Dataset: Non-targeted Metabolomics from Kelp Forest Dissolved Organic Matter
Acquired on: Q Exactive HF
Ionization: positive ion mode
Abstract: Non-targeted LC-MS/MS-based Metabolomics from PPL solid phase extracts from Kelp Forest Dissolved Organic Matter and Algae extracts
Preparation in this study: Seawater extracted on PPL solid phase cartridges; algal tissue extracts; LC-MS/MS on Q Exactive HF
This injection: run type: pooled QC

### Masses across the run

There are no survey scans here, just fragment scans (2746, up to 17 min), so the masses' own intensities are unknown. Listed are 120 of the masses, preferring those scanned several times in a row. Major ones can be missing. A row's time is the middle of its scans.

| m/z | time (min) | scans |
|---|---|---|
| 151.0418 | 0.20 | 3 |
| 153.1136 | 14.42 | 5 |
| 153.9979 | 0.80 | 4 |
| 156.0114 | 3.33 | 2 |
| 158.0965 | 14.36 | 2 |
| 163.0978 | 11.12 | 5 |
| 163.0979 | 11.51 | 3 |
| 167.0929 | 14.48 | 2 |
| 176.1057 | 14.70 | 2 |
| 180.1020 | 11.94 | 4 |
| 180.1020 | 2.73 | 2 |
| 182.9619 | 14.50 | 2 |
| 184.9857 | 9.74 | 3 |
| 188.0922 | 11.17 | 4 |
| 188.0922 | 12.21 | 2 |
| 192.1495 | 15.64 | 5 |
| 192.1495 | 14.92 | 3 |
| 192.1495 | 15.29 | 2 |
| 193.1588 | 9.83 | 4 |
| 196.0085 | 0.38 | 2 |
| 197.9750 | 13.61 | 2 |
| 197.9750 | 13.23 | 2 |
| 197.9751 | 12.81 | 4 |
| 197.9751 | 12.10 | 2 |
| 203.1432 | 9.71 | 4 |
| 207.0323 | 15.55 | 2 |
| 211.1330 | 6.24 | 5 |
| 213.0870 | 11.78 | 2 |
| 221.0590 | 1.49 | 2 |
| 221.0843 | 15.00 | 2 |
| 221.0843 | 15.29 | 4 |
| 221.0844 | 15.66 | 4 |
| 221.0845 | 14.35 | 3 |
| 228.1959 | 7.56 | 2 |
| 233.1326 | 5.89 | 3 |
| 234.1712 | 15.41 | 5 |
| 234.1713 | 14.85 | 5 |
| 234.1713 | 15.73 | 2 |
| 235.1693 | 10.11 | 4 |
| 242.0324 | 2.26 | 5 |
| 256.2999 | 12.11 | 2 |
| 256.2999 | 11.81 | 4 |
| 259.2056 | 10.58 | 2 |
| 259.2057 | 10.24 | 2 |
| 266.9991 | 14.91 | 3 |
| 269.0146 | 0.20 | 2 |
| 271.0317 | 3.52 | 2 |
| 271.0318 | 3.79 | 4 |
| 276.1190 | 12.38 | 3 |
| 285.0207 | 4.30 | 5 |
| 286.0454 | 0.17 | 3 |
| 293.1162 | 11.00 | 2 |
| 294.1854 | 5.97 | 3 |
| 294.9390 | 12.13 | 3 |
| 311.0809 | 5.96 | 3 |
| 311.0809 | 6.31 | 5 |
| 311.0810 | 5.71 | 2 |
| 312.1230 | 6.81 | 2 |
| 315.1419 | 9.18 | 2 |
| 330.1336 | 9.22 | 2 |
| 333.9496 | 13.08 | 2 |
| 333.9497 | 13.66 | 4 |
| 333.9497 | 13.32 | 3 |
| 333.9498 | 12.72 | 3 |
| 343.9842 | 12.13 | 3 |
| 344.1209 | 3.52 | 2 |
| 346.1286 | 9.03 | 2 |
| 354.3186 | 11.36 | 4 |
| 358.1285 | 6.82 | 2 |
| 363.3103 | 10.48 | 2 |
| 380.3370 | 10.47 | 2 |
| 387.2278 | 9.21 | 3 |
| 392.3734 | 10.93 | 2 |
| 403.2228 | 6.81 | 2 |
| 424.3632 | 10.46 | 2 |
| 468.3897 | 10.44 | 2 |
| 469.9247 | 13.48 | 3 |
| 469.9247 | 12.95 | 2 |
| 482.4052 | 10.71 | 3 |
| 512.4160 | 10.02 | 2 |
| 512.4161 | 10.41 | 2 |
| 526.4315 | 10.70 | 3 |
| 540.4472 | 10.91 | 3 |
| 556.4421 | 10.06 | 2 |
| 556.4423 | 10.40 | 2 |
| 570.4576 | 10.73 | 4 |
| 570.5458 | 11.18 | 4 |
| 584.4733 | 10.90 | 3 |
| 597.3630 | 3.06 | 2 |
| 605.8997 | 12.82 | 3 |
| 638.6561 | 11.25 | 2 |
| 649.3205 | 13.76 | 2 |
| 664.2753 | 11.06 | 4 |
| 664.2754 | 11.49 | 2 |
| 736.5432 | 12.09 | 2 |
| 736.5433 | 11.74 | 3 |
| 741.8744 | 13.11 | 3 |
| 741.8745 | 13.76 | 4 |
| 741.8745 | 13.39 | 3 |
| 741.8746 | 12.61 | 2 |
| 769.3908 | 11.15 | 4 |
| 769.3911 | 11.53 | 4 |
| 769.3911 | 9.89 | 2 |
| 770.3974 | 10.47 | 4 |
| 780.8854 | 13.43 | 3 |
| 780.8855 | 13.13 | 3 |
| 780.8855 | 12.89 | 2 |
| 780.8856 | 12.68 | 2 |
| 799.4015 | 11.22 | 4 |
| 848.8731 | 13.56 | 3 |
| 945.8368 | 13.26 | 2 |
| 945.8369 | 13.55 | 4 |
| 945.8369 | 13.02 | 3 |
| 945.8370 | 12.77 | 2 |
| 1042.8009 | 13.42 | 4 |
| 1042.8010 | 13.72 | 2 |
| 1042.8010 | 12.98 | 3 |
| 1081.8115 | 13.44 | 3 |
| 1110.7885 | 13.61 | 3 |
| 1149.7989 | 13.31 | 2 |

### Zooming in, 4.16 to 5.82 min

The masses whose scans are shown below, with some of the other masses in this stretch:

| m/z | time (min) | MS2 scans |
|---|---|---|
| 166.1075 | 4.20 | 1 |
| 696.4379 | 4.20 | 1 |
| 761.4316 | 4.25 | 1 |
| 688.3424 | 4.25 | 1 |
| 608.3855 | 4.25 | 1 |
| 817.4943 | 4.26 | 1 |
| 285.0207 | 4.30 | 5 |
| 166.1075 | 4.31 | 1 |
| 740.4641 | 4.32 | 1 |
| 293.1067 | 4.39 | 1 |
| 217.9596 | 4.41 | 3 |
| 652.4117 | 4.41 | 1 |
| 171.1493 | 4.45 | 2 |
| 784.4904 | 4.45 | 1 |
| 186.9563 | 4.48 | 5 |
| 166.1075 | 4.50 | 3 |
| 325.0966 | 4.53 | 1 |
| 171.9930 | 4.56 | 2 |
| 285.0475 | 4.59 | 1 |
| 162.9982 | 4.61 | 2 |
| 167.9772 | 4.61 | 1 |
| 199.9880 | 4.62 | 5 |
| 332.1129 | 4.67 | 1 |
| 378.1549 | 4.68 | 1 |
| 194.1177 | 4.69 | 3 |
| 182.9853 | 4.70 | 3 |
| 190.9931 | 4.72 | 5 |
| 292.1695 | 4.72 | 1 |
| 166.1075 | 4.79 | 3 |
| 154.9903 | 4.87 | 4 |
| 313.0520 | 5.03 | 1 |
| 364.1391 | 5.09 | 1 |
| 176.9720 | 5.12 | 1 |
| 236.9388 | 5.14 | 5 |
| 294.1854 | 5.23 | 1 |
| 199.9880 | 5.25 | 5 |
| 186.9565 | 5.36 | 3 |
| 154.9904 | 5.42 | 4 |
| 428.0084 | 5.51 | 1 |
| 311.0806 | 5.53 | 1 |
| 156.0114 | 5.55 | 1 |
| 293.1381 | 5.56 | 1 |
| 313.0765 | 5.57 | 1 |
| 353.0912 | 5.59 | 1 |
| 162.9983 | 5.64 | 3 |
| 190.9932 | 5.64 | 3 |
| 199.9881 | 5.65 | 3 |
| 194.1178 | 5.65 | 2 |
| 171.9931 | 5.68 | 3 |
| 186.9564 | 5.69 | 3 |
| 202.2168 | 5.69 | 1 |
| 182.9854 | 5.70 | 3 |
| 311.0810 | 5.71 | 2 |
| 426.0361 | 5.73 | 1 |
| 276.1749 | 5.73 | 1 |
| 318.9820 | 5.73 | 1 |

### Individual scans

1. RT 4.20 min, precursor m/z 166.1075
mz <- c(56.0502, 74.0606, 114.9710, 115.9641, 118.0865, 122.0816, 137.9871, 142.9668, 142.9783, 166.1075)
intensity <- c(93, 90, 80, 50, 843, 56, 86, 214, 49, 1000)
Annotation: Ion formula C6H16NO4+; adduct and structure open.
Fragment ions:
166.1075 C6H16NO4+ precursor
122.0816 C4H12NO3+ loss of C2H4O
118.0865 C5H12NO2+ loss of CH4O2
74.0606 C3H8NO+ loss of C3H8O3
56.0502 C3H6N+
Ranked candidates for C6H15NO4 [M+H]+:
0.45 2-hydroxy-N,N-bis(2-hydroxyethyl)ethanamine oxide, [O-][N+](CCO)(CCO)CCO
0.55 none of these

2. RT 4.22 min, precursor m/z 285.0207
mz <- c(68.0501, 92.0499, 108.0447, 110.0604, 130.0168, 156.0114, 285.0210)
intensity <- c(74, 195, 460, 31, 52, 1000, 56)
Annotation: Putatively Sulfachloropyridazine (C10H9ClN4O2S, [M+H]+): Nc1ccc(S(=O)(=O)Nc2ccc(Cl)nn2)cc1. Belongs to Benzene and substituted derivatives.
Fragment ions:
285.0210 C10H10ClN4O2S+ precursor
156.0114 C6H6NO2S+
130.0168 C4H5ClN3+
110.0604 C6H8NO+
108.0447 C6H6NO+
92.0499 C6H6N+
68.0501 C4H6N+

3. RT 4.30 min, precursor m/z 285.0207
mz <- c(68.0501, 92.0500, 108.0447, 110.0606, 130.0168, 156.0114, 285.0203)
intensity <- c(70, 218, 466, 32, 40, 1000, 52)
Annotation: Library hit: Sulfachloropyridazine; C10H9ClN4O2S; [M+H]+; Nc1ccc(S(=O)(=O)Nc2ccc(Cl)nn2)cc1. Class: Benzenoids > Benzene and substituted derivatives.
Fragment ions:
285.0203 C10H10ClN4O2S+ precursor
156.0114 C6H6NO2S+
130.0168 C4H5ClN3+
110.0606 C6H8NO+
108.0447 C6H6NO+
92.0500 C6H6N+
68.0501 C4H6N+

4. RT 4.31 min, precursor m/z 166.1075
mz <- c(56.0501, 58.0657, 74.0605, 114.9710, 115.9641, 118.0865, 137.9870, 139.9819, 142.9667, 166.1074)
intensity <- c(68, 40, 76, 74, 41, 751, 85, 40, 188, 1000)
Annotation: Ion formula C6H16NO4+; adduct and structure open.
Fragment ions:
166.1074 C6H16NO4+ precursor
118.0865 C5H12NO2+ loss of CH4O2
74.0605 C3H8NO+ loss of C3H8O3
58.0657 C3H8N+
56.0501 C3H6N+
Ranked candidates for C6H15NO4 [M+H]+:
0.45 2-hydroxy-N,N-bis(2-hydroxyethyl)ethanamine oxide, [O-][N+](CCO)(CCO)CCO
0.55 none of these

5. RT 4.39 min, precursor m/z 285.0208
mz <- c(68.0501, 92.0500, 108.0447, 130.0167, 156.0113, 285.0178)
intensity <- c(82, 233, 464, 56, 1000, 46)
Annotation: Putatively Sulfachloropyridazine (C10H9ClN4O2S, [M+H]+): Nc1ccc(S(=O)(=O)Nc2ccc(Cl)nn2)cc1.
Fragment ions:
156.0113 C6H6NO2S+
130.0167 C4H5ClN3+
108.0447 C6H6NO+
92.0500 C6H6N+
68.0501 C4H6N+

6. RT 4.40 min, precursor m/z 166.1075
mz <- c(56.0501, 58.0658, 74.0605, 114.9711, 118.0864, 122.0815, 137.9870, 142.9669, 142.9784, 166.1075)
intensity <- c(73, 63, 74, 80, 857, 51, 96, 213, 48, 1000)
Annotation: Ion formula C6H16NO4+; adduct and structure open.
Fragment ions:
166.1075 C6H16NO4+ precursor
122.0815 C4H12NO3+ loss of C2H4O
118.0864 C5H12NO2+ loss of CH4O2
74.0605 C3H8NO+ loss of C3H8O3
58.0658 C3H8N+
56.0501 C3H6N+
Ranked candidates for C6H15NO4 [M+H]+:
0.45 2-hydroxy-N,N-bis(2-hydroxyethyl)ethanamine oxide, [O-][N+](CCO)(CCO)CCO
0.55 none of these

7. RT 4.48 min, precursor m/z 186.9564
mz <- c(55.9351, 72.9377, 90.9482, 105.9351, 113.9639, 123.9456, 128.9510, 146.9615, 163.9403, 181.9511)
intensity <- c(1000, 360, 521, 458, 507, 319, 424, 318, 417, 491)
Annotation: Likely inorganic or metal-containing ion.

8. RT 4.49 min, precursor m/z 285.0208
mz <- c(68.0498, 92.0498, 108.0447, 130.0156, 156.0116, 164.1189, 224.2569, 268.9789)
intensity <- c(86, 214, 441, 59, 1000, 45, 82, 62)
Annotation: [M+H]+, C10H9ClN4O2S, Nc1ccc(S(=O)(=O)Nc2ccc(Cl)nn2)cc1, Sulfachloropyridazine [level 2]. (Benzenoids > Benzene and substituted derivatives).
Fragment ions:
156.0116 C6H6NO2S+
108.0447 C6H6NO+
92.0498 C6H6N+
68.0498 C4H6N+

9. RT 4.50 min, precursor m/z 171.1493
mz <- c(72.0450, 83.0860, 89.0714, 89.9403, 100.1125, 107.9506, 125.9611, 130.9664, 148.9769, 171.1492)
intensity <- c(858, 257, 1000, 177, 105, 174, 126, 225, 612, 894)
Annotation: Tentatively 3-Cyclohexyl-1,1-dimethylurea, CN(C)C(=O)NC1CCCCC1 or a related isomer (C9H18N2O, [M+H]+).
Fragment ions:
171.1492 C9H19N2O+ precursor
100.1125 C6H14N+ loss of C3H5NO
89.0714 C3H9N2O+ loss of C6H10
83.0860 C6H11+ loss of C3H8N2O
72.0450 C3H6NO+ loss of C6H13N
Ranked candidates for C9H18N2O [M+H]+:
0.48 3-Cyclohexyl-1,1-dimethylurea, CN(C)C(=O)NC1CCCCC1
0.52 none of these

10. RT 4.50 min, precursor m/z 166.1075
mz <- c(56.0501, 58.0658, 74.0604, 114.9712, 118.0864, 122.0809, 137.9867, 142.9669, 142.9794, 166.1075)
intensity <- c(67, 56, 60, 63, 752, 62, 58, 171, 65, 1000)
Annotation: Ion formula C6H16NO4+; adduct and structure open.
Fragment ions:
166.1075 C6H16NO4+ precursor
122.0809 C4H12NO3+ loss of C2H4O
118.0864 C5H12NO2+ loss of CH4O2
74.0604 C3H8NO+ loss of C3H8O3
58.0658 C3H8N+
56.0501 C3H6N+
Ranked candidates for C6H15NO4 [M+H]+:
0.45 2-hydroxy-N,N-bis(2-hydroxyethyl)ethanamine oxide, [O-][N+](CCO)(CCO)CCO
0.55 none of these

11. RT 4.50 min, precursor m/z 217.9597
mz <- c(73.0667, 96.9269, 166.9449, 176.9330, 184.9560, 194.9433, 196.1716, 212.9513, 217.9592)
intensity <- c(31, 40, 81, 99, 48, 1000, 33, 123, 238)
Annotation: Likely inorganic or metal-containing ion.

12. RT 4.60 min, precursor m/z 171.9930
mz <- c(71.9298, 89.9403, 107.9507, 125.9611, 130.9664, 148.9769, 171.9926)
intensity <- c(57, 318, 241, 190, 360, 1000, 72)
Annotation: Likely inorganic or metal-containing ion.

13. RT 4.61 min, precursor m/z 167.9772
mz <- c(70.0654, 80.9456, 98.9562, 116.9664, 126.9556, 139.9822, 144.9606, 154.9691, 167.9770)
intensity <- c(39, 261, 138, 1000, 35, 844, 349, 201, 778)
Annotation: Likely inorganic or metal-containing ion.

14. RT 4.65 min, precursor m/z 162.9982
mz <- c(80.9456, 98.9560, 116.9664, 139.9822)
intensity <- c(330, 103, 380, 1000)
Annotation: Likely inorganic or metal-containing ion.

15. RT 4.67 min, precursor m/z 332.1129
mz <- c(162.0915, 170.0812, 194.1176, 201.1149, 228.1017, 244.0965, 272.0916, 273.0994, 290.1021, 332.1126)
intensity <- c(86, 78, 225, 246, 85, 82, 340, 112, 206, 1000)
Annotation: Best ion formula, uncertain: C17H18NO6+.
Fragment ions:
332.1126 C17H18NO6+ precursor
290.1021 C15H16NO5+ loss of C2H2O
273.0994 C15H15NO4+•
272.0916 C15H14NO4+ loss of C2H4O2
244.0965 C14H14NO3+ loss of C3H4O3
228.1017 C14H14NO2+
201.1149 C13H15NO+•
170.0812 C8H12NO3+
162.0915 C10H12NO+

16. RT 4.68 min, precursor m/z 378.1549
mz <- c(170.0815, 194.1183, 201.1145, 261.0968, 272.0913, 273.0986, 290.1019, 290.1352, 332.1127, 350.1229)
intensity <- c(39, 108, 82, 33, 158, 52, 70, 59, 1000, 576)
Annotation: Best ion formula, uncertain: C19H24NO7+.

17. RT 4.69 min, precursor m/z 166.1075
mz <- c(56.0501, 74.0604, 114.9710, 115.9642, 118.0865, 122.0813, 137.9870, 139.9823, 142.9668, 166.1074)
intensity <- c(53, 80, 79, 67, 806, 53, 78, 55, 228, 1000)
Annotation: Ion formula C6H16NO4+; adduct and structure open.
Fragment ions:
166.1074 C6H16NO4+ precursor
122.0813 C4H12NO3+ loss of C2H4O
118.0865 C5H12NO2+ loss of CH4O2
74.0604 C3H8NO+ loss of C3H8O3
56.0501 C3H6N+
Ranked candidates for C6H15NO4 [M+H]+:
0.45 2-hydroxy-N,N-bis(2-hydroxyethyl)ethanamine oxide, [O-][N+](CCO)(CCO)CCO
0.55 none of these

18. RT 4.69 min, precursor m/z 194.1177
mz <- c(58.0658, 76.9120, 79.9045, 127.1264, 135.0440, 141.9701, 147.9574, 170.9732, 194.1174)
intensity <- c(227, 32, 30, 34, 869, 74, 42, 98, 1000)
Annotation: Tentatively (4-carboxyphenyl)methyl-trimethylazanium, C[N+](C)(C)Cc1ccc(C(=O)O)cc1 (C11H16NO2, [M]+).
Fragment ions:
194.1174 C11H16NO2+ precursor
135.0440 C8H7O2+ loss of C3H9N
58.0658 C3H8N+
Ranked candidates for C11H16NO2 [M]+:
0.56 (4-carboxyphenyl)methyl-trimethylazanium, C[N+](C)(C)Cc1ccc(C(=O)O)cc1
0.06 (3-carboxyphenyl)methyl-trimethylazanium, C[N+](C)(C)Cc1cccc(C(=O)O)c1
0.38 none of these

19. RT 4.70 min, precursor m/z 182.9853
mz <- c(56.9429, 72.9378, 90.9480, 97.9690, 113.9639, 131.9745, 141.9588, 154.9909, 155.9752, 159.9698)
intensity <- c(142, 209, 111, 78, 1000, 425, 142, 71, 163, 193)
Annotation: Likely inorganic or metal-containing ion.

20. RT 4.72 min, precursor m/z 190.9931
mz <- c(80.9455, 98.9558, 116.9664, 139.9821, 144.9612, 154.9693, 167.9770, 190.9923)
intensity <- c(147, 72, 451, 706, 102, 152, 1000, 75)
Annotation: Likely inorganic or metal-containing ion.

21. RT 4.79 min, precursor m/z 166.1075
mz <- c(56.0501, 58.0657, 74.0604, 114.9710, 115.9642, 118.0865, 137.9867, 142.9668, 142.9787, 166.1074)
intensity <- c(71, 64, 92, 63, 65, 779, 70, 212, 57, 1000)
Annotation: Ion formula C6H16NO4+; adduct and structure open.
Fragment ions:
166.1074 C6H16NO4+ precursor
118.0865 C5H12NO2+ loss of CH4O2
74.0604 C3H8NO+ loss of C3H8O3
58.0657 C3H8N+
56.0501 C3H6N+
Ranked candidates for C6H15NO4 [M+H]+:
0.45 2-hydroxy-N,N-bis(2-hydroxyethyl)ethanamine oxide, [O-][N+](CCO)(CCO)CCO
0.55 none of these

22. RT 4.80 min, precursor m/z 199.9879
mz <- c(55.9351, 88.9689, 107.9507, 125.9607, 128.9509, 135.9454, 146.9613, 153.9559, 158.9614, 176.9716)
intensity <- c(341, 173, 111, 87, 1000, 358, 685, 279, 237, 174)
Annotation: Likely inorganic or metal-containing ion.

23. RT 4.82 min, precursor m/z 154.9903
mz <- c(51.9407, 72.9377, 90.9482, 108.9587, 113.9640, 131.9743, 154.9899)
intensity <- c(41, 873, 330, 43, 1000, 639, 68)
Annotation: Likely inorganic or metal-containing ion.

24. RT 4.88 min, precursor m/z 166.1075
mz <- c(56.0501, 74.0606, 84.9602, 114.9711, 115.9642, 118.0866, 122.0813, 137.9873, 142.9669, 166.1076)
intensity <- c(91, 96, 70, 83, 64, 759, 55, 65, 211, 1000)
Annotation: Ion formula C6H16NO4+; adduct and structure open.
Fragment ions:
166.1076 C6H16NO4+ precursor
122.0813 C4H12NO3+ loss of C2H4O
118.0866 C5H12NO2+ loss of CH4O2
74.0606 C3H8NO+ loss of C3H8O3
56.0501 C3H6N+
Ranked candidates for C6H15NO4 [M+H]+:
0.48 2-hydroxy-N,N-bis(2-hydroxyethyl)ethanamine oxide, [O-][N+](CCO)(CCO)CCO
0.52 none of these

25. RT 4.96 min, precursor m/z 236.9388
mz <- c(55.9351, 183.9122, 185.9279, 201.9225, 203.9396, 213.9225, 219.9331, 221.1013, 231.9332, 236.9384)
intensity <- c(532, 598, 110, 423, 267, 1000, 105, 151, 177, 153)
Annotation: Likely inorganic or metal-containing ion.

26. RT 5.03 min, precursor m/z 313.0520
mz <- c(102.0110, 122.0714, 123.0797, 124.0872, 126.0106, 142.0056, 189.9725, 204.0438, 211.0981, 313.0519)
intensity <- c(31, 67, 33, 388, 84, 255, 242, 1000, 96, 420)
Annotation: Ion formula C12H14ClN4O2S+; adduct and structure open.

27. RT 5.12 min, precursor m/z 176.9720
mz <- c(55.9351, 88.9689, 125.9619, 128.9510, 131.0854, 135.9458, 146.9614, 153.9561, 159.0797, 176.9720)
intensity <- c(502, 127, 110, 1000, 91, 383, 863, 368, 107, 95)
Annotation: Likely inorganic or metal-containing ion.

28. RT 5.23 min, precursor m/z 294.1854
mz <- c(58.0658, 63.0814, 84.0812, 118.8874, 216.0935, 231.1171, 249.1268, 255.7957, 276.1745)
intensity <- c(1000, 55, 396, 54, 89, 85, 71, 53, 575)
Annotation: Tentatively E-10-Hydroxyamitriptyline, CN(C)CCC=C1c2ccccc2CC(O)c2ccccc21 (C20H23NO, [M+H]+).
Fragment ions:
276.1745 C20H22N+ loss of H2O
231.1171 C18H15+
84.0812 C5H10N+
58.0658 C3H8N+
Ranked candidates for C20H23NO [M+H]+:
0.69 E-10-Hydroxyamitriptyline, CN(C)CCC=C1c2ccccc2CC(O)c2ccccc21
0.07 CN(C)CCCC1(O)c2ccccc2C=Cc2ccccc21
0.24 none of these

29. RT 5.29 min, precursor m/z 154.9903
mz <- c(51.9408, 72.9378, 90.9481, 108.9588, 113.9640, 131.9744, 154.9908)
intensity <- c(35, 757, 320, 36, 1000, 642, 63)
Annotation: Likely inorganic or metal-containing ion.

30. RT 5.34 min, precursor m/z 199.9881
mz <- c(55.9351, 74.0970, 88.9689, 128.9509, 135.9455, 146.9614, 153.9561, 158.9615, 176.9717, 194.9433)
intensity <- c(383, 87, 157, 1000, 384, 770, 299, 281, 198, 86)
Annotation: Likely inorganic or metal-containing ion.

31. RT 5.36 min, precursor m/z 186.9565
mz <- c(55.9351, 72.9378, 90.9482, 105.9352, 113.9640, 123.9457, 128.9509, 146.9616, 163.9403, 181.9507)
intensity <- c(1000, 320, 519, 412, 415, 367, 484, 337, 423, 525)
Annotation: Likely inorganic or metal-containing ion.

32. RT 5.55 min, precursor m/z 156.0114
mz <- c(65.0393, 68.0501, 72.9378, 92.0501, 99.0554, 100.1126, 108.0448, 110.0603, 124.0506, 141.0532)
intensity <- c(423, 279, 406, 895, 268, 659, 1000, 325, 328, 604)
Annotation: C6H6NO2S+; most likely C6H5NO2S as [M+H]+. No structure assigned.

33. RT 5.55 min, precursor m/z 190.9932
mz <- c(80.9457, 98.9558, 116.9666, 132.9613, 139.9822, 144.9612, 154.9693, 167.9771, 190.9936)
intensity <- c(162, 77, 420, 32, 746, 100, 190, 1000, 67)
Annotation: Likely inorganic or metal-containing ion.

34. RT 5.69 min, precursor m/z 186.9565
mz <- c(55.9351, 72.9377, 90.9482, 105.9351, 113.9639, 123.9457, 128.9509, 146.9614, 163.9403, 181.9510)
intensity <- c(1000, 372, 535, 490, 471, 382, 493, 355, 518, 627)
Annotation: Likely inorganic or metal-containing ion.

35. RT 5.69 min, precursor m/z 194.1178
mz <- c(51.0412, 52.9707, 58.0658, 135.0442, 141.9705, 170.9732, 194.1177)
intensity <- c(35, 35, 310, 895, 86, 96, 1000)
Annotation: Tentatively (4-carboxyphenyl)methyl-trimethylazanium, C[N+](C)(C)Cc1ccc(C(=O)O)cc1 (C11H16NO2, [M]+).
Fragment ions:
194.1177 C11H16NO2+ precursor
135.0442 C8H7O2+ loss of C3H9N
58.0658 C3H8N+
Ranked candidates for C11H16NO2 [M]+:
0.56 (4-carboxyphenyl)methyl-trimethylazanium, C[N+](C)(C)Cc1ccc(C(=O)O)cc1
0.06 (3-carboxyphenyl)methyl-trimethylazanium, C[N+](C)(C)Cc1cccc(C(=O)O)c1
0.38 none of these

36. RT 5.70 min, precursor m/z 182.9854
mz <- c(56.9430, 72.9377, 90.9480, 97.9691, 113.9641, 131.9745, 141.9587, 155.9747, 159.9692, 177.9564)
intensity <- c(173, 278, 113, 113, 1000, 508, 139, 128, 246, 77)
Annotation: Likely inorganic or metal-containing ion.

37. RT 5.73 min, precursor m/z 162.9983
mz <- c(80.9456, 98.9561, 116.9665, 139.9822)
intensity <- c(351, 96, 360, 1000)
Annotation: Likely inorganic or metal-containing ion.

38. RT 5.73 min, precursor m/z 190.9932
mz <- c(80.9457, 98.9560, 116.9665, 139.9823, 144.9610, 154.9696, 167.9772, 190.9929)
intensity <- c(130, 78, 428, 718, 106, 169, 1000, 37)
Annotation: Likely inorganic or metal-containing ion.

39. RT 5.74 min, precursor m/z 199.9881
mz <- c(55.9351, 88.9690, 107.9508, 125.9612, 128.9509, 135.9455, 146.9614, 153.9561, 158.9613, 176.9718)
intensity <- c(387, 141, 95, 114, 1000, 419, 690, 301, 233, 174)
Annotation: Likely inorganic or metal-containing ion.

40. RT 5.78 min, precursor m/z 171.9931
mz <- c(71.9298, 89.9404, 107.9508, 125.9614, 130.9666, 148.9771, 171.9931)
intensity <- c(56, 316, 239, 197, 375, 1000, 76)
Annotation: Likely inorganic or metal-containing ion.

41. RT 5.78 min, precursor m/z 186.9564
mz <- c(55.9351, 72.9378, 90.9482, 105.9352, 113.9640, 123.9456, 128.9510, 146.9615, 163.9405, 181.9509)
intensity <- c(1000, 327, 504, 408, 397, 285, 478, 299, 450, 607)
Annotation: Likely inorganic or metal-containing ion.

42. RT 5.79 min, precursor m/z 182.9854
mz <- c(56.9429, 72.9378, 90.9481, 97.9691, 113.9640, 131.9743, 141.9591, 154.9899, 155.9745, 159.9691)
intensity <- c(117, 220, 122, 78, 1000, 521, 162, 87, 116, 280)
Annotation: Likely inorganic or metal-containing ion.

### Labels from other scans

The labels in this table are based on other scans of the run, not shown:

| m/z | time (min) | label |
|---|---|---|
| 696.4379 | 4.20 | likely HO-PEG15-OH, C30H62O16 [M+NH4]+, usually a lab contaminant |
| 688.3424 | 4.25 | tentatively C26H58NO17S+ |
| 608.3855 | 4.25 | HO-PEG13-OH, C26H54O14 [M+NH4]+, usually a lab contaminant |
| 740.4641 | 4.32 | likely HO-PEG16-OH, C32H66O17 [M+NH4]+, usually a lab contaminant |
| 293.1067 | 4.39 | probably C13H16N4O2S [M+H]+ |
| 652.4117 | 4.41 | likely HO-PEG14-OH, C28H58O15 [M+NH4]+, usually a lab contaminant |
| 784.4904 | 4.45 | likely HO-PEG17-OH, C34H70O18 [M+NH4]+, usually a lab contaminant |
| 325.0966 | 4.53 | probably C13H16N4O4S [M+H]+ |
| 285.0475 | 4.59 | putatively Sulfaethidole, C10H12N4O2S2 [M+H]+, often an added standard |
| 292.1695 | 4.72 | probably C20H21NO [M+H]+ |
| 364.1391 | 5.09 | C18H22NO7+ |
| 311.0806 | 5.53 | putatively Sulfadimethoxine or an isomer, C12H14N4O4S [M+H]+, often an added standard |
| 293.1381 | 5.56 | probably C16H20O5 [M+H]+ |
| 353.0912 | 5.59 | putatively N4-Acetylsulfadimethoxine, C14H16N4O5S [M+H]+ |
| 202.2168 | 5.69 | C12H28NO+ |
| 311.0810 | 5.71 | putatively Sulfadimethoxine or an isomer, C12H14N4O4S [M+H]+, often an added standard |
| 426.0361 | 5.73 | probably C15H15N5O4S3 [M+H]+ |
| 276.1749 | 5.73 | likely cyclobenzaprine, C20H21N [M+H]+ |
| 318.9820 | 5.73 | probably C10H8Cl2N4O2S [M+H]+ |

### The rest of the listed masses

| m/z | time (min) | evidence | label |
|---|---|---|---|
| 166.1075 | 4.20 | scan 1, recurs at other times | C6H16NO4+ (perhaps background, or a peak's tail) |
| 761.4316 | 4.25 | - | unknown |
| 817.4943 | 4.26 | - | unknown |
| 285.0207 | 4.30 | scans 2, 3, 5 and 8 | putatively Sulfachloropyridazine, C10H9ClN4O2S [M+H]+, often an added standard |
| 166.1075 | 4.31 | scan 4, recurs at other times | C6H16NO4+ (perhaps background, or a peak's tail) |
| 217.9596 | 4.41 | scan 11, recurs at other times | probably an inorganic or metal-containing ion (perhaps background, or a peak's tail) |
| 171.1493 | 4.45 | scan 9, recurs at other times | tentatively 3-Cyclohexyl-1,1-dimethylurea or an isomer, C9H18N2O [M+H]+ (perhaps background, or a peak's tail) |
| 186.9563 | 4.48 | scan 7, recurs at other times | probably an inorganic or metal-containing ion (perhaps background, or a peak's tail) |
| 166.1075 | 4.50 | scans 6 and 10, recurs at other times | C6H16NO4+ (perhaps background, or a peak's tail) |
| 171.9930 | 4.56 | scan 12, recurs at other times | probably an inorganic or metal-containing ion (perhaps background, or a peak's tail) |
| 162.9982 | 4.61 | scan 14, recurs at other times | probably an inorganic or metal-containing ion (perhaps background, or a peak's tail) |
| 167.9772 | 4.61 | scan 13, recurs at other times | probably an inorganic or metal-containing ion (perhaps background, or a peak's tail) |
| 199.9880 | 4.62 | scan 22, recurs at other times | probably an inorganic or metal-containing ion (perhaps background, or a peak's tail) |
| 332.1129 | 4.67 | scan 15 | tentatively C17H18NO6+ |
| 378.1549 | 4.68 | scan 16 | tentatively C19H24NO7+ |
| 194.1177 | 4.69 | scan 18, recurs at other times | tentatively (4-carboxyphenyl)methyl-trimethylazanium, C11H16NO2 [M]+, usually a lab contaminant (perhaps background, or a peak's tail) |
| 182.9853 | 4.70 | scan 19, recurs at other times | probably an inorganic or metal-containing ion (perhaps background, or a peak's tail) |
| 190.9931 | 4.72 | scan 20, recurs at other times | probably an inorganic or metal-containing ion (perhaps background, or a peak's tail) |
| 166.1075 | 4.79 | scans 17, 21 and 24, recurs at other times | C6H16NO4+ (perhaps background, or a peak's tail) |
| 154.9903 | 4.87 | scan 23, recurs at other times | probably an inorganic or metal-containing ion (perhaps background, or a peak's tail) |
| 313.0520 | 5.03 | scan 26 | probably C12H14ClN4O2S+ |
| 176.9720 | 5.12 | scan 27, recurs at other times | probably an inorganic or metal-containing ion (perhaps background, or a peak's tail) |
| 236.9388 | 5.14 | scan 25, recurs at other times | probably an inorganic or metal-containing ion (perhaps background, or a peak's tail) |
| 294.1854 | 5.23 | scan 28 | tentatively E-10-Hydroxyamitriptyline, C20H23NO [M+H]+ |
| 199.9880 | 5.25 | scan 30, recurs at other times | probably an inorganic or metal-containing ion (perhaps background, or a peak's tail) |
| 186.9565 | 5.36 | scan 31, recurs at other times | probably an inorganic or metal-containing ion (perhaps background, or a peak's tail) |
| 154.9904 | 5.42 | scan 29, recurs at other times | probably an inorganic or metal-containing ion (perhaps background, or a peak's tail) |
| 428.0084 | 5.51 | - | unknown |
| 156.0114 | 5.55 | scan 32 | probably C6H5NO2S [M+H]+ |
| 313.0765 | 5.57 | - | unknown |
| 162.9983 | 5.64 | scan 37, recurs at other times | probably an inorganic or metal-containing ion (perhaps background, or a peak's tail) |
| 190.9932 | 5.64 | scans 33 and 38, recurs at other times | probably an inorganic or metal-containing ion (perhaps background, or a peak's tail) |
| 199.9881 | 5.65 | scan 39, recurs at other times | probably an inorganic or metal-containing ion (perhaps background, or a peak's tail) |
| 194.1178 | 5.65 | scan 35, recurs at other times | tentatively (4-carboxyphenyl)methyl-trimethylazanium, C11H16NO2 [M]+, usually a lab contaminant (perhaps background, or a peak's tail) |
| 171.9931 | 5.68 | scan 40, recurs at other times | probably an inorganic or metal-containing ion (perhaps background, or a peak's tail) |
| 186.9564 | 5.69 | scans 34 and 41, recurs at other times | probably an inorganic or metal-containing ion (perhaps background, or a peak's tail) |
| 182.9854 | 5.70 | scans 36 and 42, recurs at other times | probably an inorganic or metal-containing ion (perhaps background, or a peak's tail) |